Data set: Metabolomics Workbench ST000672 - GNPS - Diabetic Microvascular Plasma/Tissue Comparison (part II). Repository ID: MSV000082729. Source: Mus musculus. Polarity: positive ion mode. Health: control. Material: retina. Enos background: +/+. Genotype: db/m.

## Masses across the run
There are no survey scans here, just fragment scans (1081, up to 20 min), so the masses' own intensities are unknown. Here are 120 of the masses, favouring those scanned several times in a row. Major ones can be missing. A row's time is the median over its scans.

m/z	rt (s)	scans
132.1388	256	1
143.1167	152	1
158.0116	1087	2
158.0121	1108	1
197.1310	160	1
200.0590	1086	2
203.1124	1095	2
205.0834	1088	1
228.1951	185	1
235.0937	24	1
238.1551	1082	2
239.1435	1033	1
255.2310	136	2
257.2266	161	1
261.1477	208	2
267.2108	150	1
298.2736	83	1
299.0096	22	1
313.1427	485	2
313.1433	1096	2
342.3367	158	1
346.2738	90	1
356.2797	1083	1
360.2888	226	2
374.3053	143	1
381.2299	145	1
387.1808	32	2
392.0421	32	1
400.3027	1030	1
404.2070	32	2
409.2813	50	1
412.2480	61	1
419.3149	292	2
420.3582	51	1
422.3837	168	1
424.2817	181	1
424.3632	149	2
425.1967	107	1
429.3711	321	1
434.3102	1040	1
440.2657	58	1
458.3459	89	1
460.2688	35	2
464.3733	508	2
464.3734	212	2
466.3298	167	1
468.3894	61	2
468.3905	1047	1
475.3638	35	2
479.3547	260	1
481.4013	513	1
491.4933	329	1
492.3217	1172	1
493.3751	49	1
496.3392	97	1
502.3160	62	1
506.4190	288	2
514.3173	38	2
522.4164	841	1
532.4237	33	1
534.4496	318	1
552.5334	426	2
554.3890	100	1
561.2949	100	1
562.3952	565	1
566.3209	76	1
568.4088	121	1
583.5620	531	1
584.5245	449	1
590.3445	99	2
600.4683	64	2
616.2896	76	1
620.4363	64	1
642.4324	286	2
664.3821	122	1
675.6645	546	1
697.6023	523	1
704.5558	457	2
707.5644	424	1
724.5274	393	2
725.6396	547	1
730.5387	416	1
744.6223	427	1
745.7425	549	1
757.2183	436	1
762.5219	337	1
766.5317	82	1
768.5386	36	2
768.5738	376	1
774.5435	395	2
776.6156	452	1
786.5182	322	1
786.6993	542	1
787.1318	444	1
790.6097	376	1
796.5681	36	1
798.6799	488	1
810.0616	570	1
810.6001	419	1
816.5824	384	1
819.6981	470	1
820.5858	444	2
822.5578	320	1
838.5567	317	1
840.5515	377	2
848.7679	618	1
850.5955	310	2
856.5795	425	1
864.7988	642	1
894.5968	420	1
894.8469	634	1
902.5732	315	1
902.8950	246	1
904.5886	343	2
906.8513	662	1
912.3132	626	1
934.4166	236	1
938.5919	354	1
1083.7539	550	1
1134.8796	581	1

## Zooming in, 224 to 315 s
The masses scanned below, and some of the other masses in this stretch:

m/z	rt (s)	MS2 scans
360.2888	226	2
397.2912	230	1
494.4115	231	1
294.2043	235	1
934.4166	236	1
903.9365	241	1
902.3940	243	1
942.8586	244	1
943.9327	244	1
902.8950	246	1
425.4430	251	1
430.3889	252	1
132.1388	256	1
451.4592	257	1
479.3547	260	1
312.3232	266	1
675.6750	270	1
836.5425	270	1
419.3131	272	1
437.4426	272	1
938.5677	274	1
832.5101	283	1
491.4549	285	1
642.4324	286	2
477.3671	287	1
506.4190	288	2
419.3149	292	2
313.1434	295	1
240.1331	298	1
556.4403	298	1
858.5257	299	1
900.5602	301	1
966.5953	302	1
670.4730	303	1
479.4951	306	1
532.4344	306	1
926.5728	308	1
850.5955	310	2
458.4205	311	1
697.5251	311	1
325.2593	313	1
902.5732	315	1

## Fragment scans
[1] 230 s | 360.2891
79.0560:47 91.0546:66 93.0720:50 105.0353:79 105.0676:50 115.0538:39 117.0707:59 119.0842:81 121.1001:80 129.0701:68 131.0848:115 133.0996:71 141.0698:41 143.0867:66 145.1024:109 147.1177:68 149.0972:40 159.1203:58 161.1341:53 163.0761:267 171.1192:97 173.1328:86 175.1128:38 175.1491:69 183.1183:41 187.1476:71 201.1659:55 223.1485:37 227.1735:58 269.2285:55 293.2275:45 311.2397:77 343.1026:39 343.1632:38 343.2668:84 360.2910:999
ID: Tentatively the lipid FA 22:6 methyl ester (C23H34O2, [M+NH4]+).
Annotated peaks: 91.0546: C7H7+ | 115.0538: C9H7+ | 117.0707: C9H9+ | 121.1001: C9H13+ | 129.0701: C10H9+ | 131.0848: C10H11+ | 141.0698: C11H9+ | 143.0867: C11H11+ | 145.1024: C11H13+ | 147.1177: C11H15+ | 149.0972: C10H13O+ | 163.0761: C10H11O2+ (C13H27N lost) | 173.1328: C13H17+ (C10H21NO2 lost) | 175.1128: C12H15O+ (C11H23NO lost) | 175.1491: C13H19+ (C10H19NO2 lost) | 187.1476: C14H19+ (C9H19NO2 lost) | 293.2275: C22H29+ | 360.2910: precursor

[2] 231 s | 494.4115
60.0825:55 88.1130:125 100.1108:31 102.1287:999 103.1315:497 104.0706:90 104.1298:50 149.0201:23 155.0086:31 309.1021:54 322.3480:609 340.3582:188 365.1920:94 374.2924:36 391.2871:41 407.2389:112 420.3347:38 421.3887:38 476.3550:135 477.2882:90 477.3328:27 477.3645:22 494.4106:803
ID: By mass alone: 104.0706 C4H10NO2+, 102.1287 C6H16N+, 88.1130 C5H14N+.

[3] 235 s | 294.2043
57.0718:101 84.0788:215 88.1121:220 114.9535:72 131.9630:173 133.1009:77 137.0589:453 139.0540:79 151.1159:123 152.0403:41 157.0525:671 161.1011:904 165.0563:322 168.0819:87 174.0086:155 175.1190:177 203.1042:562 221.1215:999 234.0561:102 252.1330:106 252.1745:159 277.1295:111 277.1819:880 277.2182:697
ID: By mass alone: 133.1009 C10H13+, 88.1121 C5H14N+.

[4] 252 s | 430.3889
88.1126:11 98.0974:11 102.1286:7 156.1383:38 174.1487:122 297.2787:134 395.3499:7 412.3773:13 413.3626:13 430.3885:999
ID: Ion C25H52NO4+, likely [M+H]+ of C25H51NO4; structure open. Likely class: Fatty Acyls.
Annotated peaks: 88.1126: C5H14N+ | 98.0974: C6H12N+ | 102.1286: C6H16N+ | 156.1383: C9H18NO+ | 174.1487: C9H20NO2+ | 297.2787: C19H37O2+ (C6H15NO2 lost) | 395.3499: C25H47O3+ (H2O + NH3 lost) | 412.3773: C25H50NO3+ (H2O lost) | 413.3626: C25H49O4+ (NH3 lost) | 430.3885: precursor
Possible structures for C25H51NO4 [M+H]+ (probability): CCCCCCCCCCCCCCCC(=O)OC(C)CN(CC(C)O)CC(C)O (in silico): 17% | other: 83%

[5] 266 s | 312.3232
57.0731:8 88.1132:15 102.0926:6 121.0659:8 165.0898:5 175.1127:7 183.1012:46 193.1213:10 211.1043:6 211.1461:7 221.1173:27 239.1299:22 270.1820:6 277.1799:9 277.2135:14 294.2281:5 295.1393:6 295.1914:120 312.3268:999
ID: By mass alone: 88.1132 C5H14N+.

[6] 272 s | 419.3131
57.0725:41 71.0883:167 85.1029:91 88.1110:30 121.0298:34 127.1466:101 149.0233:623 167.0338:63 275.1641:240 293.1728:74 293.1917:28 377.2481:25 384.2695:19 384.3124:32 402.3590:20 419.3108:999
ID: Tentative formulas, best first: C26H43O4+ 0.31. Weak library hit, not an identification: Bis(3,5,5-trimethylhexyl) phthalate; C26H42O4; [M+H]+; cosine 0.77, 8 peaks.

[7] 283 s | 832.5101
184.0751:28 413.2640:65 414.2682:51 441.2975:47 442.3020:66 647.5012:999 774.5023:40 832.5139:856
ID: PS 40:8, C46H74NO10P, [M+H]+; phosphatidylserine by its class-specific fragments.
Annotated peaks: 413.2640: C19H42O7P+ | 774.5023: C44H73NO8P+ (C2H2O2 lost) | 832.5139: precursor

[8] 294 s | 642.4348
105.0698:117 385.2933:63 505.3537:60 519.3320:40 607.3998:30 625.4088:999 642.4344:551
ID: Tentative composition C38H60NO7+.
Annotated peaks: 105.0698: C8H9+ | 385.2933: C22H41O5+ | 505.3537: C30H49O6+ (C8H11NO lost) | 625.4088: C38H57O7+ (NH3 lost) | 642.4344: precursor
Possible structures for C38H56O7 [M+NH4]+ (probability): CCCCCCCCCCCCCCCC(=O)OCC(O)C1OC(c2ccc(C)cc2)OC2COC(c3ccc(C)cc3)OC21 (in silico): 10% | other: 90%

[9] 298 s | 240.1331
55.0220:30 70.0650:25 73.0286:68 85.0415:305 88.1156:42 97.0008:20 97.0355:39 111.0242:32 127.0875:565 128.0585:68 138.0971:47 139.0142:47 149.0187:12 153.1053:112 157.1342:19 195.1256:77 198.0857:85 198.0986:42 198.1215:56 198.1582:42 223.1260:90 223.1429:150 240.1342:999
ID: Losses from the precursor: C3H6 to 198.0857. By mass alone: 127.0875 C6H11N2O+, 73.0286 C3H5O2+.

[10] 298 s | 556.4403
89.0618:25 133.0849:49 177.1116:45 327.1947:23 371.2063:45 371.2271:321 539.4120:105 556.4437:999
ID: Tentatively Octaethylene glycol monododecyl ether, CCCCCCCCCCCCOCCOCCOCCOCCOCCOCCOCCOCCO or a related isomer (C28H58O9, [M+NH4]+).
Annotated peaks: 133.0849: C6H13O3+ | 177.1116: C8H17O4+ | 371.2271: C16H35O9+ (C12H27N lost) | 539.4120: C28H59O9+ (NH3 lost) | 556.4437: precursor
Possible structures for C28H58O9 [M+NH4]+ (probability): Octaethylene glycol monododecyl ether, CCCCCCCCCCCCOCCOCCOCCOCCOCCOCCOCCOCCO: 41% | other: 59%

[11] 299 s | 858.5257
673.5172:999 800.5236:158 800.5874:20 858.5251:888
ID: [M+H]+ of PS 42:9, C48H76NO10P (rule-based lipid annotation). Only the total of carbons and double bonds is known.
Annotated peaks: 800.5236: C46H75NO8P+ (C2H2O2 lost) | 858.5251: precursor

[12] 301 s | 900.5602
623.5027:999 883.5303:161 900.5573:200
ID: Ion C47H83NO13P+, likely [M+NH4]+ of C47H79O13P; structure open.
Annotated peaks: 883.5303: C47H80O13P+ (NH3 lost) | 900.5573: precursor

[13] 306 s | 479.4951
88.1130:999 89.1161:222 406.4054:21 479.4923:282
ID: Ion formula C31H63N2O+; adduct and structure open.
Annotated peaks: 88.1130: C5H14N+ | 479.4923: precursor

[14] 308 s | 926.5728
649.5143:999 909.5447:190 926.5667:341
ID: Ion C49H85NO13P+, likely [M+NH4]+ of C49H81O13P; structure open.
Annotated peaks: 909.5447: C49H82O13P+ (NH3 lost) | 926.5667: precursor

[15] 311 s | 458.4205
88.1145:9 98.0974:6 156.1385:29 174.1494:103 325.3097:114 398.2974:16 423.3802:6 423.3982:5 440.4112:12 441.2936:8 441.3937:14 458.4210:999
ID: Ion formula C27H56NO4+; adduct and structure open.
Annotated peaks: 98.0974: C6H12N+ | 156.1385: C9H18NO+ | 174.1494: C9H20NO2+ | 325.3097: C21H41O2+ (C6H15NO2 lost) | 440.4112: C27H54NO3+ (H2O lost) | 441.3937: C27H53O4+ (NH3 lost) | 458.4210: precursor

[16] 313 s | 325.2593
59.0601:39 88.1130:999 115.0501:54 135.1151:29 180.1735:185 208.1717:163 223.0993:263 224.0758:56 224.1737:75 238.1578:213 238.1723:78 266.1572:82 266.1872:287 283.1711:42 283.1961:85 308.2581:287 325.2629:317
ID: Losses from the precursor: C3H9N to 266.1872. By mass alone: 88.1130 C5H14N+.

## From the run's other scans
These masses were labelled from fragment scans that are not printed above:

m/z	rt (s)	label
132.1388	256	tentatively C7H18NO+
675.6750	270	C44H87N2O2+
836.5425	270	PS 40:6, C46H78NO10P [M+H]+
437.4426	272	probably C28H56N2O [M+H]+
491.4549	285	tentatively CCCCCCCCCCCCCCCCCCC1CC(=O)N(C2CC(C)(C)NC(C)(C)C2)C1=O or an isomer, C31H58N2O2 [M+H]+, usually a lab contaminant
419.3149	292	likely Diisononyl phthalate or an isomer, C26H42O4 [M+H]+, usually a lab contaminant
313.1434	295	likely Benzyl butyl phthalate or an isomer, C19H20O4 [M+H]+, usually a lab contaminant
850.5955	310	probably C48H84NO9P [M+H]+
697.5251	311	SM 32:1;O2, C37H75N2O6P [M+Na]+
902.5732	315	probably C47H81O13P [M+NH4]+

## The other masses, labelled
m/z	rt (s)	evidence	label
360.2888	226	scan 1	tentatively FA 22:6 methyl ester, C23H34O2 [M+NH4]+
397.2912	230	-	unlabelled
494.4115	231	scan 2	unlabelled
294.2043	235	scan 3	unlabelled
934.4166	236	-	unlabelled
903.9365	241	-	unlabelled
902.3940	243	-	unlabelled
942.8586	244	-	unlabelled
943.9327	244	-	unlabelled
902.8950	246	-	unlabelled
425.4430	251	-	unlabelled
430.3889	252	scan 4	probably C25H51NO4 [M+H]+
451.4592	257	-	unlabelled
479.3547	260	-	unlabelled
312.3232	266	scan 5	unlabelled
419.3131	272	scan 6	unlabelled
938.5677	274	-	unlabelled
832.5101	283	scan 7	PS 40:8, C46H74NO10P [M+H]+
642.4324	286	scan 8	tentatively C38H60NO7+
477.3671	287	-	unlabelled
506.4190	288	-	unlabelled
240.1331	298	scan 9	unlabelled
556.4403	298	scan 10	tentatively Octaethylene glycol monododecyl ether or an isomer, C28H58O9 [M+NH4]+, usually a lab contaminant
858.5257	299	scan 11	PS 42:9, C48H76NO10P [M+H]+
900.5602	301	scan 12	probably C47H79O13P [M+NH4]+
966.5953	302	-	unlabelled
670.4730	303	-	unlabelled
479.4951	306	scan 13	C31H63N2O+
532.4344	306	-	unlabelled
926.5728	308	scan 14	probably C49H81O13P [M+NH4]+
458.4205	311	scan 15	C27H56NO4+
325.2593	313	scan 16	unlabelled